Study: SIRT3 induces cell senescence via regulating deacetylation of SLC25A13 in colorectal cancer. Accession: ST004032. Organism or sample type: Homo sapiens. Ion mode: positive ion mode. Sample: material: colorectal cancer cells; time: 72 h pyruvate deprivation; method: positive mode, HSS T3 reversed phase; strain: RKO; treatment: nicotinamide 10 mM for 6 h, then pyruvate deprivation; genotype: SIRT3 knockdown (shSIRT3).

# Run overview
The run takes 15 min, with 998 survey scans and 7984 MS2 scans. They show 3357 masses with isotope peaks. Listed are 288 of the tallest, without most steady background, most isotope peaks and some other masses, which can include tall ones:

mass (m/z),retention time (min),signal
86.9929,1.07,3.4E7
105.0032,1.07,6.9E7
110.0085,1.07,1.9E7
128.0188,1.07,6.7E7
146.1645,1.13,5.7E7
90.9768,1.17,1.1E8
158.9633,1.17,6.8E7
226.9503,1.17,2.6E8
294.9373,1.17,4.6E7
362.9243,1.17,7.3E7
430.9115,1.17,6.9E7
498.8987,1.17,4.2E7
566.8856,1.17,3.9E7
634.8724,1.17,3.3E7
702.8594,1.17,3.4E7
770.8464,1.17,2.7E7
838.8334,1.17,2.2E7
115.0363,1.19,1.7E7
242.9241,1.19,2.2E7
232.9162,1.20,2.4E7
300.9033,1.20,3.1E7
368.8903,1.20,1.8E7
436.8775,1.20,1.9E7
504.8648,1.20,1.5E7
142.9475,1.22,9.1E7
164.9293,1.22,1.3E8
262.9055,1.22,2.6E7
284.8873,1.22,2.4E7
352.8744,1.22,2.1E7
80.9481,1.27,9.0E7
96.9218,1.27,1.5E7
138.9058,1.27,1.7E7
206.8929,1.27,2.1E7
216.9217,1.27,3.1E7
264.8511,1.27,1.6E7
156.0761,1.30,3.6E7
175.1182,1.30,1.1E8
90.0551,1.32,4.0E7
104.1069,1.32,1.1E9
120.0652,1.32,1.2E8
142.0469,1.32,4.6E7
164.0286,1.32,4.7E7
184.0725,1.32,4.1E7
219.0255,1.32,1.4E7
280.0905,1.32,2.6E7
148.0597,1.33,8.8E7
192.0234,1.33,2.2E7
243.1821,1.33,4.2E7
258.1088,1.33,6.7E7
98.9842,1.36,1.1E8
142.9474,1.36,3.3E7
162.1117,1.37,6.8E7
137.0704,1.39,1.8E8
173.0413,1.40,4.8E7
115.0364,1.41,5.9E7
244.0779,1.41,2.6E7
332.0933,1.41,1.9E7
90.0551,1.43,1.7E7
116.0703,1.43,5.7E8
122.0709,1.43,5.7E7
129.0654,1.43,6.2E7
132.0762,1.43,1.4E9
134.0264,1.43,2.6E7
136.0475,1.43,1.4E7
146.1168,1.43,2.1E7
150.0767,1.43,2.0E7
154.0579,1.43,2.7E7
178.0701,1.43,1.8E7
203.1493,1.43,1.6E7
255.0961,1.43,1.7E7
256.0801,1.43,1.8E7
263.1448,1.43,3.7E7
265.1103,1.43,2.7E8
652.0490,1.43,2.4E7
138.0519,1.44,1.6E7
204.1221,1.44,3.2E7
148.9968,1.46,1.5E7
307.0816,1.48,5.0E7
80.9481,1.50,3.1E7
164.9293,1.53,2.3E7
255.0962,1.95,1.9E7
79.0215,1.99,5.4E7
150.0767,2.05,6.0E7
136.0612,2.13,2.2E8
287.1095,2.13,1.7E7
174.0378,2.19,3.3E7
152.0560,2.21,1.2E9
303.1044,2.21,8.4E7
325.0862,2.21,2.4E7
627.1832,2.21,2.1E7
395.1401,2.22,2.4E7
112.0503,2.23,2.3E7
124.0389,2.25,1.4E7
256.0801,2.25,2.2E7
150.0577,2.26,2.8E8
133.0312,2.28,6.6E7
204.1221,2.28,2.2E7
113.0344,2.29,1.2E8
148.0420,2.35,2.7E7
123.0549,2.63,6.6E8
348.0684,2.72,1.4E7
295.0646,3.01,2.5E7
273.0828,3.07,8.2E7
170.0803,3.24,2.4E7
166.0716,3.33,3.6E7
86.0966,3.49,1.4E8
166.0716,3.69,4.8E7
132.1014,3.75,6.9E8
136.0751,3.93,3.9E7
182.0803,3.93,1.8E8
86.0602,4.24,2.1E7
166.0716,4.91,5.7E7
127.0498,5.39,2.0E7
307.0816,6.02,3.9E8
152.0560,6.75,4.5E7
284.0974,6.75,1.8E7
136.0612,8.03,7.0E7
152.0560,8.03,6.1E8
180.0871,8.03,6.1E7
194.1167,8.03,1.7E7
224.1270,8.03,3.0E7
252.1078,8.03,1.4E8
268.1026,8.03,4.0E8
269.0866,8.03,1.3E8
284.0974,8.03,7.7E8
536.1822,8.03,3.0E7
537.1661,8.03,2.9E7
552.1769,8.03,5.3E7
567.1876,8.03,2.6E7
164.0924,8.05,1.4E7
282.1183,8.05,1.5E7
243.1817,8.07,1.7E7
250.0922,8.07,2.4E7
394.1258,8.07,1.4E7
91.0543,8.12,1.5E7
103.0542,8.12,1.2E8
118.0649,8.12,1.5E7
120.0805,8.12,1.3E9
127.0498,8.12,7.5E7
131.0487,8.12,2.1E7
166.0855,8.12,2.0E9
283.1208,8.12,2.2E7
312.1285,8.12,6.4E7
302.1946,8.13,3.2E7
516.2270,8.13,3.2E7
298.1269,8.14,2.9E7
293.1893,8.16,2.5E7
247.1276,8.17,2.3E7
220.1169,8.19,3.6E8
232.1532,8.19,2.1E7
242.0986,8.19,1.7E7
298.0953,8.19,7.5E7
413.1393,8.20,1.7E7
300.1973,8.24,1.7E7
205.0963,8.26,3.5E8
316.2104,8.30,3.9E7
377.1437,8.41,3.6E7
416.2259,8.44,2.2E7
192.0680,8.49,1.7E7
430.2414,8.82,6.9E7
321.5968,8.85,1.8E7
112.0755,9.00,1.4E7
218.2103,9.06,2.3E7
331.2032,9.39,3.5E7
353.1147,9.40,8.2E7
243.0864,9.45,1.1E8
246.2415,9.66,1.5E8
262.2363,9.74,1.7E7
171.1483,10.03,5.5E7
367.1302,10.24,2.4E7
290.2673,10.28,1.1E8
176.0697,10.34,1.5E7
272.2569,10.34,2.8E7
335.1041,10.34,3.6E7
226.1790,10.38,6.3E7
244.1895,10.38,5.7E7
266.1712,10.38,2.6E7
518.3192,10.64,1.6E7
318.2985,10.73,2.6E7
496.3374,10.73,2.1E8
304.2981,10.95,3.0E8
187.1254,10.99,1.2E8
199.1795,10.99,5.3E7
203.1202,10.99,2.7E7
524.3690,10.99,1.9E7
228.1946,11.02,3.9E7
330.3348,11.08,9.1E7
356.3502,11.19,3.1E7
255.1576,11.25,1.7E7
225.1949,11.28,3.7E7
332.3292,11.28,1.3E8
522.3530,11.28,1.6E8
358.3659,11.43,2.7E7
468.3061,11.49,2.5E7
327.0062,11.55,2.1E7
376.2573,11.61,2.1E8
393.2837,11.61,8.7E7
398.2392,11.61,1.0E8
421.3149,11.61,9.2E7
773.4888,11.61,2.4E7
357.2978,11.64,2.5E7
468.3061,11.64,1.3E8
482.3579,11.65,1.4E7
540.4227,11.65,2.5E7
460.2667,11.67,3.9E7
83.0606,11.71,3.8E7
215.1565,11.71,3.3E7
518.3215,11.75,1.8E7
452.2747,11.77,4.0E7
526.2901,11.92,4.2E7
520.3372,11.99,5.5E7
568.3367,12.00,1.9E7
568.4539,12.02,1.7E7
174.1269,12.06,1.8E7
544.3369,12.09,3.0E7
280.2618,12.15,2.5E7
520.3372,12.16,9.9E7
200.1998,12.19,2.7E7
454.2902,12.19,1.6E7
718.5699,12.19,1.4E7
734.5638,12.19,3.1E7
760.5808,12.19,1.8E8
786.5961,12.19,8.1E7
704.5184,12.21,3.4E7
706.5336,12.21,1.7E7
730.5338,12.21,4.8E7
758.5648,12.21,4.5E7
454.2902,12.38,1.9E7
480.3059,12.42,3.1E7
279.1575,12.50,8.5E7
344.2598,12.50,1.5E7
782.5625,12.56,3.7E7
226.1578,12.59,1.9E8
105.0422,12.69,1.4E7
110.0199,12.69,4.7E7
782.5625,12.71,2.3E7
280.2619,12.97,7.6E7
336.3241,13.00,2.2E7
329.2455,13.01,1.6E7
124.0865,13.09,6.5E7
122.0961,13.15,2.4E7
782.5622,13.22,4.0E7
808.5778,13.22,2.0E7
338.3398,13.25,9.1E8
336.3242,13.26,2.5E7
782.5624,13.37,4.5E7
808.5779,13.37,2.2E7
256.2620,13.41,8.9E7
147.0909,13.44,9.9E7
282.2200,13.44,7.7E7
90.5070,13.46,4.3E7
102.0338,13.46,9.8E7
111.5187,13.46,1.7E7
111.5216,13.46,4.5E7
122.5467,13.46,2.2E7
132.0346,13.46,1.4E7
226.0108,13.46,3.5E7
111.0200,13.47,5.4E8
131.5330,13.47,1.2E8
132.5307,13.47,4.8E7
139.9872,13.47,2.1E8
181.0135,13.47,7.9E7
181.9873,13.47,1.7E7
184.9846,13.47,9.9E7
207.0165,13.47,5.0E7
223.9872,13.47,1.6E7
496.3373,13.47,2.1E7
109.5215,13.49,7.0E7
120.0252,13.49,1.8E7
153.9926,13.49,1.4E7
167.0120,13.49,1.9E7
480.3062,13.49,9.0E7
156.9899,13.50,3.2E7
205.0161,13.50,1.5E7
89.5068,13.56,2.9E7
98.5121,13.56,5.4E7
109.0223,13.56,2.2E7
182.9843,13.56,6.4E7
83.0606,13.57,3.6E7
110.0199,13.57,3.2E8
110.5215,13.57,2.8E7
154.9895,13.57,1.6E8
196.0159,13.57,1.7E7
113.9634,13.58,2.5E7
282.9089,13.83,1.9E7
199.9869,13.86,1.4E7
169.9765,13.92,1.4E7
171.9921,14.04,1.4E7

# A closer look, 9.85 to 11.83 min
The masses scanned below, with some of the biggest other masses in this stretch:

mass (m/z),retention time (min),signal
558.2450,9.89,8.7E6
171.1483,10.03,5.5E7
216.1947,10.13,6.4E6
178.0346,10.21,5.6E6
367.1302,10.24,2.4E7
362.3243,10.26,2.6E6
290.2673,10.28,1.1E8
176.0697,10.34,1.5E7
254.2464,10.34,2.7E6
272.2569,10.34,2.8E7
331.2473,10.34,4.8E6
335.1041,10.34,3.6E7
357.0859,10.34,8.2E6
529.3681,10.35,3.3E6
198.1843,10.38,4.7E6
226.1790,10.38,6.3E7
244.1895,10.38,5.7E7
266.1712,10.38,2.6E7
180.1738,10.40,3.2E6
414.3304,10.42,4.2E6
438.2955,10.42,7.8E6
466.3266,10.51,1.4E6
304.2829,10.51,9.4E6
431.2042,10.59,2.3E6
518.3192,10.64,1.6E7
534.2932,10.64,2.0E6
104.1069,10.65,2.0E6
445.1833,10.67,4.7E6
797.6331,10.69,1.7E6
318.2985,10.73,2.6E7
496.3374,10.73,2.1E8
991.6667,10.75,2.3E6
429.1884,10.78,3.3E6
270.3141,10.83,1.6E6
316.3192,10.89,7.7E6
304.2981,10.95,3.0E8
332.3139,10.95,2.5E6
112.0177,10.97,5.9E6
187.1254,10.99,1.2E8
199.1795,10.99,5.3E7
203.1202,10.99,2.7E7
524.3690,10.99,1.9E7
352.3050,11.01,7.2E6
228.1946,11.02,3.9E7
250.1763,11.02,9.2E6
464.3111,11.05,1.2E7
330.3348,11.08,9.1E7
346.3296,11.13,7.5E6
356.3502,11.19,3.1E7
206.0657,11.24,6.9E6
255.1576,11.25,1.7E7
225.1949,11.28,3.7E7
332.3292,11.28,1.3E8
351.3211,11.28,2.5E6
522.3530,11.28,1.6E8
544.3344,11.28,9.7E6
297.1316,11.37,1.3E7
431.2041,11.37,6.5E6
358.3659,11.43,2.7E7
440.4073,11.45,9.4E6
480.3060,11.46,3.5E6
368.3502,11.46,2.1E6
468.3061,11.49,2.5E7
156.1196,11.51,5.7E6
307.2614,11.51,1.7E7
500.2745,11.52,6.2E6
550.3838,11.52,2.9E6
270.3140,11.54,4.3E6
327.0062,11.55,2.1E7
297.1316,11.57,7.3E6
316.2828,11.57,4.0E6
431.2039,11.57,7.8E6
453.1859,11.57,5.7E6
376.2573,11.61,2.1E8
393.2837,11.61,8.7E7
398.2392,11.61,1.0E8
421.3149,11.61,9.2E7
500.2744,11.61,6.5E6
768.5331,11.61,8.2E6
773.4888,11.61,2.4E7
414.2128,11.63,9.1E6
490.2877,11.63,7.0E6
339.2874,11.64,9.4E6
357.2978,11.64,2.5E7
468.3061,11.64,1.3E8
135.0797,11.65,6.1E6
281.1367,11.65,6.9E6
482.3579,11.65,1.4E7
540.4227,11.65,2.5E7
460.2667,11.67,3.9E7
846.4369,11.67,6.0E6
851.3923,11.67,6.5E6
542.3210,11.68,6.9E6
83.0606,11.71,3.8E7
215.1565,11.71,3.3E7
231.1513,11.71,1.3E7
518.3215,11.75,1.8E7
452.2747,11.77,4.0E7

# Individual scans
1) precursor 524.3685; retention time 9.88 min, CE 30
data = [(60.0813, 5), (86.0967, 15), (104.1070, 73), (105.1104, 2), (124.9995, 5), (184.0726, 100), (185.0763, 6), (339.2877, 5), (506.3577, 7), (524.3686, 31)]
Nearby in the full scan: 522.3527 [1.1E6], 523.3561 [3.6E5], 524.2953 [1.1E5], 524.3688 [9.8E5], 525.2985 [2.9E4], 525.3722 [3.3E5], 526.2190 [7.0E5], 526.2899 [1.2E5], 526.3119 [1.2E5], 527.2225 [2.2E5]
lysophosphatidylcholine; LPC 18:0; C26H54NO7P; [M+H]+. Branching and the place of the chain on the backbone are not determined.
Peak assignments: 60.0813 C3H10N+; 86.0967 C5H12N+; 104.1070 C5H14NO+; 124.9995 C2H6O4P+; 184.0726 C5H15NO4P+; 339.2877 C21H39O3+; 524.3686 C26H55NO7P+ (precursor)

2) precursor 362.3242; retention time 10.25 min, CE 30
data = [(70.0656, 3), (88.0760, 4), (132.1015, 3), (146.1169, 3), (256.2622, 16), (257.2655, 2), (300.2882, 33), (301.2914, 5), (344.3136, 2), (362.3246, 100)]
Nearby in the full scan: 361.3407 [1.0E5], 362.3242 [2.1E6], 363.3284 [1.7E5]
C20H44NO4+; most likely C20H43NO4 as [M+H]+. No structure assigned. (p = 0.83).
Ranked candidates for C20H43NO4 [M+H]+: CCCCCCCCCCCCN(CCOCCO)CCOCCO (0.36); something else (0.64)
Peak assignments: 70.0656 C4H8N+; 88.0760 C4H10NO+; 132.1015 C6H14NO2+; 146.1169 C7H16NO2+; 256.2622 C16H34NO+; 300.2882 C18H38NO2+ (C2H6O2 lost); 362.3246 C20H44NO4+ (precursor)

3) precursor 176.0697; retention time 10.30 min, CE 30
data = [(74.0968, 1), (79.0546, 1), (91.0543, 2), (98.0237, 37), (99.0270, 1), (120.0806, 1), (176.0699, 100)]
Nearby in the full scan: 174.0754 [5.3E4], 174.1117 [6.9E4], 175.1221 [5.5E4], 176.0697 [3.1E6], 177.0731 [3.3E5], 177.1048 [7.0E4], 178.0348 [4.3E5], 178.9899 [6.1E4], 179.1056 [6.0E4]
The ion is C10H10NO2+. May be an in-source fragment. (p = 0.99).
Peak assignments: 91.0543 C7H7+ (C3H3NO2 lost); 98.0237 C4H4NO2+ (C6H6 lost); 176.0699 C10H10NO2+ (precursor)

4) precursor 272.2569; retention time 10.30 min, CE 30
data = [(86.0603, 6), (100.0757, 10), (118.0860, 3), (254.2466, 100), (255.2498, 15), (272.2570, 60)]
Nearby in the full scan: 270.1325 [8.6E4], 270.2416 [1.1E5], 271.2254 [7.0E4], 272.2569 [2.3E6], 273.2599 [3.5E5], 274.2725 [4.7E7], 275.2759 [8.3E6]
C16H34NO2+; most likely C16H33NO2 as [M+H]+. No structure assigned. (p = 0.81).
Ranked candidates for C16H33NO2 [M+H]+: CCCCCCCCCCCCN1CCOC(O)C1 (in silico) (0.11); something else (0.89)
Peak assignments: 86.0603 C4H8NO+; 100.0757 C5H10NO+; 254.2466 C16H32NO+ (H2O lost); 272.2570 C16H34NO2+ (precursor)

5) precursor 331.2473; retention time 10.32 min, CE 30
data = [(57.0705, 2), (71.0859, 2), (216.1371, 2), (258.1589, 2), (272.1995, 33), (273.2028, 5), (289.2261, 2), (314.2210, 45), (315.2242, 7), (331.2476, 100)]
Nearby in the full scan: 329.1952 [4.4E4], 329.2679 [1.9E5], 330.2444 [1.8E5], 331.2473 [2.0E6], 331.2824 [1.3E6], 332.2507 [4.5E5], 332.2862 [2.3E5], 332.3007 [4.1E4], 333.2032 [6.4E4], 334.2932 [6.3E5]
C19H31N4O+ fits the precursor's mass; [M+H]+ of C19H30N4O. Structure not assigned.
Peak assignments: 57.0705 C4H9+; 216.1371 C14H18NO+; 289.2261 C18H29N2O+ (CH2N2 lost); 314.2210 C19H28N3O+ (NH3 lost); 331.2476 C19H31N4O+ (precursor)

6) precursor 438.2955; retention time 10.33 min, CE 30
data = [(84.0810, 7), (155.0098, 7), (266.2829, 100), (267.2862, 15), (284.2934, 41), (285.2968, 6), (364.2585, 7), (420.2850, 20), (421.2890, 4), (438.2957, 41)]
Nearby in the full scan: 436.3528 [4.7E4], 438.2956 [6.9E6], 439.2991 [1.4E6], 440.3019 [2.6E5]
C21H44NO6P, seen as [M+H]+: LPE O-16:1.
Peak assignments: 84.0810 C5H10N+; 155.0098 C3H8O5P+; 266.2829 C18H36N+; 284.2934 C18H38NO+; 438.2957 C21H45NO6P+ (precursor)

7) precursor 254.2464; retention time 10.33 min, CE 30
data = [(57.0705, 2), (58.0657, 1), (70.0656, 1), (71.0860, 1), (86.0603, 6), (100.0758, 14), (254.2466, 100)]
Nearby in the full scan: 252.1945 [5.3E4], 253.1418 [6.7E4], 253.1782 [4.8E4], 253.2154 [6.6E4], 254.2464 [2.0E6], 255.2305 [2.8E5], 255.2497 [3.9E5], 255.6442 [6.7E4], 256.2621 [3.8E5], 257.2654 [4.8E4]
Comes out with scan 4, and together they fit one molecule, C16H33NO2, as [M+H]+ there and [M+H-H2O]+ here. So this ion is probably C16H32NO+.
Peak assignments: 57.0705 C4H9+; 58.0657 C3H8N+; 70.0656 C4H8N+; 71.0860 C5H11+; 86.0603 C4H8NO+; 100.0758 C5H10NO+; 254.2466 C16H32NO+ (precursor)

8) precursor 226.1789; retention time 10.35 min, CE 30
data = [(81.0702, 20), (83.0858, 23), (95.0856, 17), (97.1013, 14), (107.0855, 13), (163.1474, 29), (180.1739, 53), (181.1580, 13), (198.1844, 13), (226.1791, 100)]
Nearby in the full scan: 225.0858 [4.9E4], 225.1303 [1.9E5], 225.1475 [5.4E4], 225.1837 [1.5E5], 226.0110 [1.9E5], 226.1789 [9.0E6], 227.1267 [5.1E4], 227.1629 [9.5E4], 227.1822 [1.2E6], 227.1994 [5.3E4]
The ion is C13H24NO2+. (p = 1.00).
Peak assignments: 81.0702 C6H9+; 83.0858 C6H11+; 95.0856 C7H11+; 97.1013 C7H13+; 107.0855 C8H11+; 163.1474 C12H19+ (CH5NO2 lost); 180.1739 C12H22N+ (CH2O2 lost); 181.1580 C12H21O+ (CH3NO lost); 198.1844 C12H24NO+ (CO lost); 226.1791 C13H24NO2+ (precursor)

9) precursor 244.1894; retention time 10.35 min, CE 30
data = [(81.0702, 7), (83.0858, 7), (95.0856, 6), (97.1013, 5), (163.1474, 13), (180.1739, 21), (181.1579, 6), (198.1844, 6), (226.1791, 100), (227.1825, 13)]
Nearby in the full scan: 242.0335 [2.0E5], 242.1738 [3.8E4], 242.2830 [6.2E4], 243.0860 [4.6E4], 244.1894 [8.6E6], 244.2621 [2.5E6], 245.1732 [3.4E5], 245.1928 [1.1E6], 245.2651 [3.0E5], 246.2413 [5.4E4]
C13H26NO3+; most likely C13H25NO3 as [M+H]+. No structure assigned. (p = 0.98).
Ranked candidates for C13H25NO3 [M+H]+: 13-amino-13-oxotridecanoic acid, NC(=O)CCCCCCCCCCCC(=O)O (in silico) (0.21); something else (0.79)
Peak assignments: 81.0702 C6H9+; 83.0858 C6H11+; 95.0856 C7H11+; 97.1013 C7H13+; 163.1474 C12H19+; 180.1739 C12H22N+ (CH2O2 + H2O lost); 181.1579 C12H21O+ (CH5NO2 lost); 198.1844 C12H24NO+ (CH2O2 lost); 226.1791 C13H24NO2+ (H2O lost)

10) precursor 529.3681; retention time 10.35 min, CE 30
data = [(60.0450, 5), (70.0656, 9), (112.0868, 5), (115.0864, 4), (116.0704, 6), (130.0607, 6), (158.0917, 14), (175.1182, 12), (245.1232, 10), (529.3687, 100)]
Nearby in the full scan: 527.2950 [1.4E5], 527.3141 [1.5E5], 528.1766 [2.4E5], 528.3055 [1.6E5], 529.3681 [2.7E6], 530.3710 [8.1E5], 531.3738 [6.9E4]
C25H49N6O6+; most likely C25H48N6O6 as [M+H]+. No structure assigned. (p = 0.93).
Ranked candidates for C25H48N6O6 [M+H]+: CCCCCCCCCCCCCC(=O)NCC(=O)NC(CO)C(=O)NC(CCCNC(=N)N)C(=O)O (in silico) (0.22); something else (0.78)
Peak assignments: 60.0450 C2H6NO+; 70.0656 C4H8N+; 112.0868 C5H10N3+; 115.0864 C5H11N2O+; 116.0704 C5H10NO2+; 130.0607 C4H8N3O2+; 158.0917 C6H12N3O2+; 175.1182 C6H15N4O2+; 245.1232 C9H17N4O4+; 529.3687 C25H49N6O6+ (precursor)

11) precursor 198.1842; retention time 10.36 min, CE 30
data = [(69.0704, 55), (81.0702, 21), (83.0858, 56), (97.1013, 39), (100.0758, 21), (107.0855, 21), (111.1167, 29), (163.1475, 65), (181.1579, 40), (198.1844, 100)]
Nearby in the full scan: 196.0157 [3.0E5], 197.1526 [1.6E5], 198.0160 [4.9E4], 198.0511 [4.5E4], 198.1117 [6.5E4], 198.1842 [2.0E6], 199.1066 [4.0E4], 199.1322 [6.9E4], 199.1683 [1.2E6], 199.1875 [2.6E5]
Appears at about the same time as scan 8, which has this ion among its fragments, so it may be a piece formed before the scan. From this scan alone: The ion is C12H24NO+. (p = 1.00).
Peak assignments: 69.0704 C5H9+; 81.0702 C6H9+; 83.0858 C6H11+; 97.1013 C7H13+; 100.0758 C5H10NO+ (C7H14 lost); 107.0855 C8H11+; 111.1167 C8H15+ (C4H9NO lost); 163.1475 C12H19+ (H2O + NH3 lost); 181.1579 C12H21O+ (NH3 lost); 198.1844 C12H24NO+ (precursor)

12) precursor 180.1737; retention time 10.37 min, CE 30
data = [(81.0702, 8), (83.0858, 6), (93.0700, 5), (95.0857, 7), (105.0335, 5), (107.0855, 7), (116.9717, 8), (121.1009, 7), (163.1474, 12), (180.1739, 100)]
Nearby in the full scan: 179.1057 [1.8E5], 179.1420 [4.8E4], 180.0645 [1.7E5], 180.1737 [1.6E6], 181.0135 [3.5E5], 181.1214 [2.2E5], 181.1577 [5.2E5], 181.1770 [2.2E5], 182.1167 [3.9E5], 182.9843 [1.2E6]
Elutes with scan 9, which has this ion among its fragments, so it may be a piece broken off in the ion source. Going by this scan only: The ion is C12H22N+. May be an in-source fragment. (p = 1.00).
Peak assignments: 81.0702 C6H9+ (C6H13N lost); 83.0858 C6H11+ (C6H11N lost); 93.0700 C7H9+ (C5H13N lost); 95.0857 C7H11+ (C5H11N lost); 107.0855 C8H11+ (C4H11N lost); 121.1009 C9H13+ (C3H9N lost); 163.1474 C12H19+ (NH3 lost); 180.1739 C12H22N+ (precursor)

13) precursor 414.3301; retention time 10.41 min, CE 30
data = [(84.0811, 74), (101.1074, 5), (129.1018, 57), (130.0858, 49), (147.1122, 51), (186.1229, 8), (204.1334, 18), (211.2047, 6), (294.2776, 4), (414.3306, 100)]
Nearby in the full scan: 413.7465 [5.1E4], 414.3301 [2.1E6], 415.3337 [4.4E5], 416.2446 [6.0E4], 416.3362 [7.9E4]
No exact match. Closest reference: Lys-C14:0, CCCCCCCCCCCCCC(=O)NC(CCCCN)C(=O)O ([M+H]+ 357.3112), shifted by +57.0215 (+C2H3NO). Likely C22H43N3O4, observed as [M+H]+. Treat the relationship as a lead only.
Peak assignments: 84.0811 C5H10N+; 101.1074 C5H13N2+; 129.1018 C6H13N2O+; 130.0858 C6H12NO2+; 147.1122 C6H15N2O2+; 186.1229 C8H16N3O2+; 204.1334 C8H18N3O3+; 294.2776 C19H36NO+; 414.3306 C22H44N3O4+ (precursor)

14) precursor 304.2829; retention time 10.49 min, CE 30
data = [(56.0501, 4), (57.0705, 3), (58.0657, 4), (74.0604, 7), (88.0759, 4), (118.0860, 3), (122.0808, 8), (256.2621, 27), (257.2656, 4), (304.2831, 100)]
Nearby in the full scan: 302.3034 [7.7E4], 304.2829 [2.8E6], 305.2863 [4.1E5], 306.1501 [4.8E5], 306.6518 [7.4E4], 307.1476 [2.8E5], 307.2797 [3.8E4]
The ion is C17H38NO3+. (p = 0.98). Likely class: Organonitrogen compounds.
Peak assignments: 56.0501 C3H6N+; 57.0705 C4H9+; 58.0657 C3H8N+; 74.0604 C3H8NO+; 88.0759 C4H10NO+; 118.0860 C5H12NO2+; 122.0808 C4H12NO3+; 304.2831 C17H38NO3+ (precursor)

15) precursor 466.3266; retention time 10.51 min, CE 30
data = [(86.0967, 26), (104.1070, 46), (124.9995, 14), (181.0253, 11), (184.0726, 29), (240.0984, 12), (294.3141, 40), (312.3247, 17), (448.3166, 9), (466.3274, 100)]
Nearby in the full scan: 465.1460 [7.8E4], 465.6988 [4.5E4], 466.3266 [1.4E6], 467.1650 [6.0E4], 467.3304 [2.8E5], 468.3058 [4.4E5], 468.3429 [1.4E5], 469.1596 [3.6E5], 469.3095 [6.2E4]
The ion is C23H49NO6P+. (p = 0.98).
Peak assignments: 86.0967 C5H12N+; 104.1070 C5H14NO+; 124.9995 C2H6O4P+; 181.0253 C5H10O5P+; 184.0726 C5H15NO4P+; 240.0984 C8H19NO5P+; 294.3141 C20H40N+; 312.3247 C20H42NO+; 448.3166 C23H47NO5P+ (H2O lost); 466.3274 C23H49NO6P+ (precursor)

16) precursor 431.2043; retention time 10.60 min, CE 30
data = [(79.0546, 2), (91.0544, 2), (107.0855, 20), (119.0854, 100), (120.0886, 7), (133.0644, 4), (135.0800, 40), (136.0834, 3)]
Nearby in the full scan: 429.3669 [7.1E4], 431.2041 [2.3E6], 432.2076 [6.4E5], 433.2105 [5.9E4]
The ion is C24H31O7+. (p = 0.98).
Peak assignments: 107.0855 C8H11+; 119.0854 C9H11+; 133.0644 C9H9O+; 135.0800 C9H11O+

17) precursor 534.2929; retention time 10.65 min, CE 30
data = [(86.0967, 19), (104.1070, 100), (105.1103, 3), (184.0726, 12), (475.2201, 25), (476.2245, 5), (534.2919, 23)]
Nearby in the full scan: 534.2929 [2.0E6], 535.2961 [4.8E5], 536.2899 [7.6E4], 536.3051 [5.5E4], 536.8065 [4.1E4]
Probably LPC 16:0, C24H50NO7P, as [M+K]+. (p = 0.83).
Peak assignments: 86.0967 C5H12N+; 104.1070 C5H14NO+; 475.2201 C21H41KO7P+ (C3H9N lost); 534.2919 C24H50KNO7P+ (precursor)

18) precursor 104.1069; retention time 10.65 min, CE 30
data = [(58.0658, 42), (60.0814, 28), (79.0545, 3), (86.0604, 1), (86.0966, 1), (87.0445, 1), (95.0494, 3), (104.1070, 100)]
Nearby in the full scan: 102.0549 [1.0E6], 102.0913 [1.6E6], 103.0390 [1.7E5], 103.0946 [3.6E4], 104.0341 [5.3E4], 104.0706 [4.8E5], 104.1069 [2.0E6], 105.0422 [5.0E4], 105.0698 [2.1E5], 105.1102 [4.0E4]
The ion is C5H14NO+. (p = 1.00). Likely class: Organonitrogen compounds. May be an in-source fragment.
Peak assignments: 58.0658 C3H8N+ (C2H6O lost); 60.0814 C3H10N+ (C2H4O lost); 104.1070 C5H14NO+ (precursor)

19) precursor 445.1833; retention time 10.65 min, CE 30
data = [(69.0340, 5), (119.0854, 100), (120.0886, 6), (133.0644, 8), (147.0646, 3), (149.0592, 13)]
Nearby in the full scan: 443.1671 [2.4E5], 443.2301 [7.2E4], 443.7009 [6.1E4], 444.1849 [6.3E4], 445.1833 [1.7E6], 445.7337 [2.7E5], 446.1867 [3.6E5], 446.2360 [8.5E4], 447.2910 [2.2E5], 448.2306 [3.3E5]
C24H29O8+; most likely C24H28O8 as [M+H]+. No structure assigned. (p = 0.76).
Peak assignments: 69.0340 C4H5O+; 119.0854 C9H11+; 133.0644 C9H9O+; 149.0592 C9H9O2+

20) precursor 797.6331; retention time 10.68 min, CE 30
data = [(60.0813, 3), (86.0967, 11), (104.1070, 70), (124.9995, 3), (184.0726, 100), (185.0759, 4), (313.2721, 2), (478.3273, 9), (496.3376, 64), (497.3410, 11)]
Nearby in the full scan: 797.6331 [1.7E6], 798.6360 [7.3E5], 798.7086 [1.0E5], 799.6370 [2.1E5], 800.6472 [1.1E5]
By mass alone: 104.1070 C5H14NO+, 86.0967 C5H12N+. Commonly read as 104.1070 (choline), though other structures fit. No formula scored well. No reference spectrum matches.

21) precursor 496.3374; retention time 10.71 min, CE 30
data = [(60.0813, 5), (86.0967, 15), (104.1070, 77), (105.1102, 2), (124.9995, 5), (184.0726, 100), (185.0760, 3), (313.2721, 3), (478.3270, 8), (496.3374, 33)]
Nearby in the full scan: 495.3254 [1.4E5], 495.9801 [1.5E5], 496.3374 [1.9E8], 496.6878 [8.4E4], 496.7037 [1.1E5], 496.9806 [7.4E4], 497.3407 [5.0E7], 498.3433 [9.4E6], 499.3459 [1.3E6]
Comes out with scan 17, and the two masses fit one molecule, C24H50NO7P, as [M+K]+ there and [M+H]+ here. LPC 16:0, C24H50NO7P, [M+H]+; lysophosphatidylcholine by its class-specific fragments.
Peak assignments: 60.0813 C3H10N+; 86.0967 C5H12N+; 104.1070 C5H14NO+; 124.9995 C2H6O4P+; 184.0726 C5H15NO4P+; 478.3270 C24H49NO6P+ (H2O lost); 496.3374 C24H51NO7P+ (precursor)

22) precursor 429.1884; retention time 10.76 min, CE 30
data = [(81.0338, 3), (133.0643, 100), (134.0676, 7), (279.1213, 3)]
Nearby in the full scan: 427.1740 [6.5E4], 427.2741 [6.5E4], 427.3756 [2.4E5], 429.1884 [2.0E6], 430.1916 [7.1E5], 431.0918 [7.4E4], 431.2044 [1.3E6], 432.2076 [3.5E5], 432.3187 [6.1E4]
Tentative composition C24H29O7+. (p = 0.88).
Peak assignments: 133.0643 C9H9O+

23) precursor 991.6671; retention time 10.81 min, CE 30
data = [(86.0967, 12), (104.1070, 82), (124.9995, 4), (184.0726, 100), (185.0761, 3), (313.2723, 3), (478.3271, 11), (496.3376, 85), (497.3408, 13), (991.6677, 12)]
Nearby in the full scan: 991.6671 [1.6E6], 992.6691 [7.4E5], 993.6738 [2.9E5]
The ion is C48H101N2O14P2+. (p = 0.98).
Peak assignments: 86.0967 C5H12N+; 104.1070 C5H14NO+; 184.0726 C5H15NO4P+; 478.3271 C24H49NO6P+; 991.6677 C48H101N2O14P2+ (precursor)

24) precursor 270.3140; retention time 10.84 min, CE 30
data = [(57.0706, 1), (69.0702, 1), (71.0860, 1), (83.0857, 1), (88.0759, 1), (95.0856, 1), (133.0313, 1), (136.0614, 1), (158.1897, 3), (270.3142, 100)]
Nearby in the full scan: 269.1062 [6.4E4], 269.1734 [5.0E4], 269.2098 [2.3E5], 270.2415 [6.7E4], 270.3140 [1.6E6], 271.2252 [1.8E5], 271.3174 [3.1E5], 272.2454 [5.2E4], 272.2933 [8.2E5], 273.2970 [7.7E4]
Tentative composition C18H40N+. (p = 0.86).
Peak assignments: 57.0706 C4H9+; 69.0702 C5H9+; 71.0860 C5H11+; 83.0857 C6H11+; 158.1897 C10H24N+; 270.3142 C18H40N+ (precursor)

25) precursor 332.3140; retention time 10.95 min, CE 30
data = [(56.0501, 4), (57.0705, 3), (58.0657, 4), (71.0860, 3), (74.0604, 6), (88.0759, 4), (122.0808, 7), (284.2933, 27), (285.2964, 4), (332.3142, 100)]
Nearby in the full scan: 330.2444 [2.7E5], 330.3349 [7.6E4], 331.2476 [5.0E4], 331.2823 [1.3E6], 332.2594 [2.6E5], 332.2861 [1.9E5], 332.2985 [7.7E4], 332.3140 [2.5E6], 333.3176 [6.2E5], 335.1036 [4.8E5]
Tentative composition C19H42NO3+. (p = 0.82).
Ranked candidates for C19H42NO3 [M]+: CCCCCCCCCCCCCCC[N+](O)(CCO)CCO (in silico) (0.14); something else (0.86)
Peak assignments: 56.0501 C3H6N+; 57.0705 C4H9+; 58.0657 C3H8N+; 71.0860 C5H11+; 74.0604 C3H8NO+; 88.0759 C4H10NO+; 122.0808 C4H12NO3+; 332.3142 C19H42NO3+ (precursor)

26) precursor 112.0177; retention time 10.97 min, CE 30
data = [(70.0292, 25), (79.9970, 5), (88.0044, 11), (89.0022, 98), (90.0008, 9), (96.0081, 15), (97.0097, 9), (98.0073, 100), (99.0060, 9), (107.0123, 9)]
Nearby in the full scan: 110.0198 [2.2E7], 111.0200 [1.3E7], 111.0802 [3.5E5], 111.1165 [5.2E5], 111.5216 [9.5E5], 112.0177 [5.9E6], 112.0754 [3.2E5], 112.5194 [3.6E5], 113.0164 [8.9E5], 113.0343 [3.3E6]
No formula scored well. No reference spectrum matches.

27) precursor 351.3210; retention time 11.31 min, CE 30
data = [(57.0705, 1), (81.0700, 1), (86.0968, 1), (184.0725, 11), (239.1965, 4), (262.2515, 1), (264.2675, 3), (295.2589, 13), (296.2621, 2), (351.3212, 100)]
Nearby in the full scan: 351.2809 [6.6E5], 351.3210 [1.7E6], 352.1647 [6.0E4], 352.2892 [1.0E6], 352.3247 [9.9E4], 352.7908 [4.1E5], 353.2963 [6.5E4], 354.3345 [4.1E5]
Precursor loses C4H8 to 295.2589. By mass alone: 86.0968 C5H12N+, 81.0700 C6H9+. No formula scored well. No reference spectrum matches.

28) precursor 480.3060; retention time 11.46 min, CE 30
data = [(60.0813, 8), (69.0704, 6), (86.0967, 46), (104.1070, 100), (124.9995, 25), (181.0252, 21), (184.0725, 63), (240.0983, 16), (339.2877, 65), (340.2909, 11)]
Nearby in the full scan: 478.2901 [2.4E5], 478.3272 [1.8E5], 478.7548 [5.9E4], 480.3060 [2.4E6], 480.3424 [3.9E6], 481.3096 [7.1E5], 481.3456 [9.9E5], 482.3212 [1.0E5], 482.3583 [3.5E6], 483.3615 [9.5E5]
The ion is C23H47NO7P+. (p = 1.00).
Peak assignments: 60.0813 C3H10N+; 69.0704 C5H9+; 86.0967 C5H12N+; 104.1070 C5H14NO+; 124.9995 C2H6O4P+; 181.0252 C5H10O5P+; 184.0725 C5H15NO4P+; 240.0983 C8H19NO5P+; 339.2877 C21H39O3+

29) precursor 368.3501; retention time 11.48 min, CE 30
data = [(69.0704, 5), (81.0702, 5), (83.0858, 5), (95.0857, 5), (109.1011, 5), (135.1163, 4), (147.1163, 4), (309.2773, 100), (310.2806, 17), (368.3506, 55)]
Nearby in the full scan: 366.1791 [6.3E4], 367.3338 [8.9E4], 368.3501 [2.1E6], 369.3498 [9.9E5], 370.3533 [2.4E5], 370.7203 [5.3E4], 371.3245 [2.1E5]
A weak lead: FA 18:1 ester of choline, C23H46NO2, [M]+. (p = 0.64).
Peak assignments: 69.0704 C5H9+; 81.0702 C6H9+; 83.0858 C6H11+; 95.0857 C7H11+; 109.1011 C8H13+; 135.1163 C10H15+; 147.1163 C11H15+; 309.2773 C20H37O2+ (C3H9N lost); 368.3506 C23H46NO2+ (precursor)

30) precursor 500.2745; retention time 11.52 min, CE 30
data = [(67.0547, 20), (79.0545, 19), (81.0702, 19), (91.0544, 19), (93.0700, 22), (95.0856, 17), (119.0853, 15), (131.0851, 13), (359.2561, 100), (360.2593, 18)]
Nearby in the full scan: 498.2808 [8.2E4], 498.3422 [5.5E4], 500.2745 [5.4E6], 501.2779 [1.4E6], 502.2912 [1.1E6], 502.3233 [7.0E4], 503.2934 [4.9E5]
lysophosphatidylethanolamine; LPE 20:5; C25H42NO7P; [M+H]+. Double-bond position and branching are not determined.
Peak assignments: 67.0547 C5H7+; 79.0545 C6H7+; 81.0702 C6H9+; 91.0544 C7H7+; 93.0700 C7H9+; 95.0856 C7H11+; 119.0853 C9H11+; 131.0851 C10H11+

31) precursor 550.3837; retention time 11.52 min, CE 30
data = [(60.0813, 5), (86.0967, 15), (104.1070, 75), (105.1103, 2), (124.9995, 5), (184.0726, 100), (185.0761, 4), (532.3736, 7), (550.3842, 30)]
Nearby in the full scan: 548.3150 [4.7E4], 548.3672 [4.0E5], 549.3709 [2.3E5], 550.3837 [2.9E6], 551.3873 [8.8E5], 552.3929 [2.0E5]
LPC 20:1, C28H56NO7P, [M+H]+; lysophosphatidylcholine by its class-specific fragments.
Peak assignments: 60.0813 C3H10N+; 86.0967 C5H12N+; 104.1070 C5H14NO+; 124.9995 C2H6O4P+; 184.0726 C5H15NO4P+; 532.3736 C28H55NO6P+ (H2O lost); 550.3842 C28H57NO7P+ (precursor)

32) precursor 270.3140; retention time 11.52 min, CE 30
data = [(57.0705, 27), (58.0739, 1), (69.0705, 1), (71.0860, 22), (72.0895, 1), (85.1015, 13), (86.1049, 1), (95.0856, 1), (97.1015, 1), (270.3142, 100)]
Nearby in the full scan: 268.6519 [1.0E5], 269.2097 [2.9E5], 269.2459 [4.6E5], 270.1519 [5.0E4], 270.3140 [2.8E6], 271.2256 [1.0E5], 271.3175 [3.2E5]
The ion is C18H40N+. (p = 1.00).
Peak assignments: 57.0705 C4H9+; 71.0860 C5H11+; 85.1015 C6H13+; 270.3142 C18H40N+ (precursor)

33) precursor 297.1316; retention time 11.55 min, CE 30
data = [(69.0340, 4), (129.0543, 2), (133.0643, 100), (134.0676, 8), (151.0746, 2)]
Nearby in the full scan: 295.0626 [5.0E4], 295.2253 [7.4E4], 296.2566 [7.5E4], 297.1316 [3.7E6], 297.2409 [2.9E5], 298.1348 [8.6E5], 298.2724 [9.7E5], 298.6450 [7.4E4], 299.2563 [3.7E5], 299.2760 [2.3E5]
C15H21O6+; most likely C15H20O6 as [M+H]+. No structure assigned. (p = 0.92).
Peak assignments: 133.0643 C9H9O+

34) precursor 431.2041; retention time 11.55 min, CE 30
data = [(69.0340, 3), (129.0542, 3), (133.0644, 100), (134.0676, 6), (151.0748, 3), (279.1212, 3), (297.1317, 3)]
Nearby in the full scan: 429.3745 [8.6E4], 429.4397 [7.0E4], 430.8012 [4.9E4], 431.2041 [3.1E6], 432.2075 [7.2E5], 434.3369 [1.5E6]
C24H31O7+; most likely C24H30O7 as [M+H]+. No structure assigned. (p = 0.92). Likely class: Benzene and substituted derivatives.
Peak assignments: 133.0644 C9H9O+

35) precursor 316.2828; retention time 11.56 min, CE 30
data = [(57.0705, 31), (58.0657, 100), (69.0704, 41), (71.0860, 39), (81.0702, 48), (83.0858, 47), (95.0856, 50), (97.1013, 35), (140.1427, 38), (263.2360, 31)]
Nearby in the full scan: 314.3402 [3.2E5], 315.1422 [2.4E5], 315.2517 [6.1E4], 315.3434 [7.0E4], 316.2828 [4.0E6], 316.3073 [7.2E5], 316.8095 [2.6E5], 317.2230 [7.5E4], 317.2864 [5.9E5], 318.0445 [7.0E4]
The ion is C18H38NO3+. (p = 1.00).
Peak assignments: 57.0705 C4H9+; 69.0704 C5H9+; 71.0860 C5H11+; 81.0702 C6H9+; 83.0858 C6H11+; 95.0856 C7H11+; 97.1013 C7H13+; 263.2360 C18H31O+ (2 H2O + NH3 lost)

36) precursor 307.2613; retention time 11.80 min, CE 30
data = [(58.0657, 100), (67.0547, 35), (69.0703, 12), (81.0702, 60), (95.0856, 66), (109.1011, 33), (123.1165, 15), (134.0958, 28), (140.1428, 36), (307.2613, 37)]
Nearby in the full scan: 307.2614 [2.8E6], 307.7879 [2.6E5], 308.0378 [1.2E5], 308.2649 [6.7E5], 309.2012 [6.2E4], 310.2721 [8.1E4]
The ion is C20H35O2+. (p = 0.99).
Peak assignments: 67.0547 C5H7+; 69.0703 C5H9+; 81.0702 C6H9+; 95.0856 C7H11+; 109.1011 C8H13+; 123.1165 C9H15+; 307.2613 C20H35O2+ (precursor)

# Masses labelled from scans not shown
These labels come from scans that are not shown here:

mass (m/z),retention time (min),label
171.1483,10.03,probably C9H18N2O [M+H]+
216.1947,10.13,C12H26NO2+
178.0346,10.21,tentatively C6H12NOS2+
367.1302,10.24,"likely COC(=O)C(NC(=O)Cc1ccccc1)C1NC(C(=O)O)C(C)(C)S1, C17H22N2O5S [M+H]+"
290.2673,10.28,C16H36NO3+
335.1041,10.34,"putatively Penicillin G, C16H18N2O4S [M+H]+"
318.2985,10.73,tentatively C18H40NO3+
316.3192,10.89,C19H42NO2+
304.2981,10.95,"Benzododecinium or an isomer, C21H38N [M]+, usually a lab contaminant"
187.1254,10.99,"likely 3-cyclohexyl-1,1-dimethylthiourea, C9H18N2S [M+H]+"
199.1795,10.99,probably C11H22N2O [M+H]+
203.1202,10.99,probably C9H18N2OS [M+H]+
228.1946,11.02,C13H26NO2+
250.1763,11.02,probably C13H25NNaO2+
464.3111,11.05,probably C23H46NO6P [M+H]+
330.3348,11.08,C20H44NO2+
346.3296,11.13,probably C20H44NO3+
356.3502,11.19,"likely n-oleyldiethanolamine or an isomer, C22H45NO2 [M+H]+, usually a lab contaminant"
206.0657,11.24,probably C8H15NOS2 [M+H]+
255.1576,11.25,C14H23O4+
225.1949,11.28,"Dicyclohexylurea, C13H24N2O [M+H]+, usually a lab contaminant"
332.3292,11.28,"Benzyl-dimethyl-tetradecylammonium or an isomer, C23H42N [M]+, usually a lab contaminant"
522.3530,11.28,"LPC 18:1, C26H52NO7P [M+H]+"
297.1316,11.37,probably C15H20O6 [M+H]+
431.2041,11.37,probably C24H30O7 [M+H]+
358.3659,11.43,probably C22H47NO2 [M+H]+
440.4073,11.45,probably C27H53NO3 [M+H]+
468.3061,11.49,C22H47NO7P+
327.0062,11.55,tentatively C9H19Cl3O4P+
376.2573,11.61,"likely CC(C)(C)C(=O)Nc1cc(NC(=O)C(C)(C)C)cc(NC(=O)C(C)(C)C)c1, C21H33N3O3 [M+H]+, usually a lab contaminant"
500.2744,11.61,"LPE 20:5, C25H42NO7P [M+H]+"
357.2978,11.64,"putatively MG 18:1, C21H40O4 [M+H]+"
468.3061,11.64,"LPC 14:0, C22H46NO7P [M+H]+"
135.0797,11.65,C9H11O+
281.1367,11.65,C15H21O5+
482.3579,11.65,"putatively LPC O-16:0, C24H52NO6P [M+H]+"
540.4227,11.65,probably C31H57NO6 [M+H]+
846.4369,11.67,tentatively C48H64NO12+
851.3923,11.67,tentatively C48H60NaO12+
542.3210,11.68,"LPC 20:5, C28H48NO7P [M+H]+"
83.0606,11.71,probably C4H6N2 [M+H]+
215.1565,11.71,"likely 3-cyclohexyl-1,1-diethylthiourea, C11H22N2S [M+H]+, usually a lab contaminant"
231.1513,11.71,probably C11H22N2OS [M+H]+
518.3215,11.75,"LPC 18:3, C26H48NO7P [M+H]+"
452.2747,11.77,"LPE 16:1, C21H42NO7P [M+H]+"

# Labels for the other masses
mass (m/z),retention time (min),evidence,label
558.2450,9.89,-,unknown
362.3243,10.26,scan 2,probably C20H43NO4 [M+H]+
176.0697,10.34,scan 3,C10H10NO2+
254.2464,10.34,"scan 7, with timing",probably [M+H-H2O]+ of the molecule that gives 272.2569 (C16H33NO2)
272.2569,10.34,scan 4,probably C16H33NO2 [M+H]+
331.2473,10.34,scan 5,probably C19H30N4O [M+H]+
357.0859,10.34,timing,probably [M+Na]+ of the molecule that gives 335.1041 (putatively Penicillin G)
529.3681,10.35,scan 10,probably C25H48N6O6 [M+H]+
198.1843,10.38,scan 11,C12H24NO+
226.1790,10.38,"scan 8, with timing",probably [M+H-H2O]+ of the molecule that gives 244.1895 (C13H25NO3)
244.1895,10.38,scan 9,probably C13H25NO3 [M+H]+
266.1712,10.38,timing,probably [M+Na]+ of the molecule that gives 244.1895 (C13H25NO3)
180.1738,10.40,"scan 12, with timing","C12H22N+, probably an in-source fragment of the molecule that gives 244.1895 (C13H25NO3)"
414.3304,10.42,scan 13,probably C22H43N3O4 [M+H]+
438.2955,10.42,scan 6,"putatively LPE O-16:1, C21H44NO6P [M+H]+"
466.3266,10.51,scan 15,C23H49NO6P+
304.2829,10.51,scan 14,C17H38NO3+
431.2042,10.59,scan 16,C24H31O7+
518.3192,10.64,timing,probably [M+Na]+ of the molecule that gives 496.3374 (LPC 16:0)
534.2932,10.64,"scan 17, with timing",probably [M+K]+ of the molecule that gives 496.3374 (LPC 16:0)
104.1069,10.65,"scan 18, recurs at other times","C5H14NO+ (perhaps background, or a peak's tail)"
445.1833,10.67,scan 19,probably C24H28O8 [M+H]+
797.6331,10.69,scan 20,unknown
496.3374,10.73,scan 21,"LPC 16:0, C24H50NO7P [M+H]+"
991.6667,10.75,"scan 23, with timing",probably [2M+H]+ of the molecule that gives 496.3374 (LPC 16:0)
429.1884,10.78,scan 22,tentatively C24H29O7+
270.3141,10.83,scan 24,tentatively C18H40N+
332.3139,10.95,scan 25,tentatively C19H42NO3+
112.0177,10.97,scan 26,unknown
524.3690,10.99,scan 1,"LPC 18:0, C26H54NO7P [M+H]+"
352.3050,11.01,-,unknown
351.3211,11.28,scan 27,unknown
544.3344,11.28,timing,probably [M+Na]+ of the molecule that gives 522.3530 (LPC 18:1)
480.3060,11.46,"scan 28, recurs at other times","C23H47NO7P+ (perhaps background, or a peak's tail)"
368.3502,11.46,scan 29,"tentatively FA 18:1 ester of choline, C23H46NO2 [M]+"
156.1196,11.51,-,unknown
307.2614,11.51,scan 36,C20H35O2+
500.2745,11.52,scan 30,"LPE 20:5, C25H42NO7P [M+H]+"
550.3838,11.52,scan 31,"LPC 20:1, C28H56NO7P [M+H]+"
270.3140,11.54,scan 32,C18H40N+
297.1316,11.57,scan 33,probably C15H20O6 [M+H]+
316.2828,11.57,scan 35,C18H38NO3+
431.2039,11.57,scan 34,probably C24H30O7 [M+H]+
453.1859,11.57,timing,probably [M+Na]+ of the molecule that gives 431.2039 (C24H30O7)
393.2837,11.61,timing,"probably [M+NH4]+ of the molecule that gives 376.2573 (C21H33N3O3), usually a lab contaminant"
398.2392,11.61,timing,"probably [M+Na]+ of the molecule that gives 376.2573 (C21H33N3O3), usually a lab contaminant"
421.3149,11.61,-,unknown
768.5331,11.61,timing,"probably [2M+NH4]+ of the molecule that gives 376.2573 (C21H33N3O3), usually a lab contaminant"
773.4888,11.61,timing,"probably [2M+Na]+ of the molecule that gives 376.2573 (C21H33N3O3), usually a lab contaminant"
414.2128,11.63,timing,"probably [M+K]+ of the molecule that gives 376.2573 (C21H33N3O3), usually a lab contaminant"
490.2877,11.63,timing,probably [M+Na]+ of the molecule that gives 468.3061 (LPC 14:0)
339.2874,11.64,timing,probably [M+H-H2O]+ of the molecule that gives 357.2978 (putatively MG 18:1)
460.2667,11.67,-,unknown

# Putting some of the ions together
- At 10.34 min, 2 masses probably come from one molecule, putatively Penicillin G (C16H18N2O4S): 335.1041 [M+H]+ and 357.0859 [M+Na]+.
- At 10.34 min, 2 masses probably come from one molecule, C16H33NO2: 272.2569 [M+H]+ and 254.2464 [M+H-H2O]+.
- At 10.38 min, 4 masses probably come from one molecule, C13H25NO3: 244.1895 [M+H]+, 266.1712 [M+Na]+, 226.1790 [M+H-H2O]+ and 180.1738 fragment.
- At 10.73 min, 4 masses probably come from one molecule, LPC 16:0 (C24H50NO7P): 496.3374 [M+H]+, 518.3192 [M+Na]+, 534.2932 [M+K]+ and 991.6667 [2M+H]+.
- At 11.28 min, 2 masses probably come from one molecule, LPC 18:1 (C26H52NO7P): 522.3530 [M+H]+ and 544.3344 [M+Na]+.
- At 11.57 min, 2 masses probably come from one molecule, C24H30O7: 431.2039 [M+H]+ and 453.1859 [M+Na]+.
- At 11.61 min, 6 masses probably come from one molecule, likely CC(C)(C)C(=O)Nc1cc(NC(=O)C(C)(C)C)cc(NC(=O)C(C)(C)C)c1 (C21H33N3O3), usually a lab contaminant: 376.2573 [M+H]+, 398.2392 [M+Na]+, 393.2837 [M+NH4]+, 414.2128 [M+K]+, 773.4888 [2M+Na]+ and 768.5331 [2M+NH4]+.
- At 11.64 min, 2 masses probably come from one molecule, LPC 14:0 (C22H46NO7P): 468.3061 [M+H]+ and 490.2877 [M+Na]+.
- At 11.64 min, 2 masses probably come from one molecule, putatively MG 18:1 (C21H40O4): 357.2978 [M+H]+ and 339.2874 [M+H-H2O]+.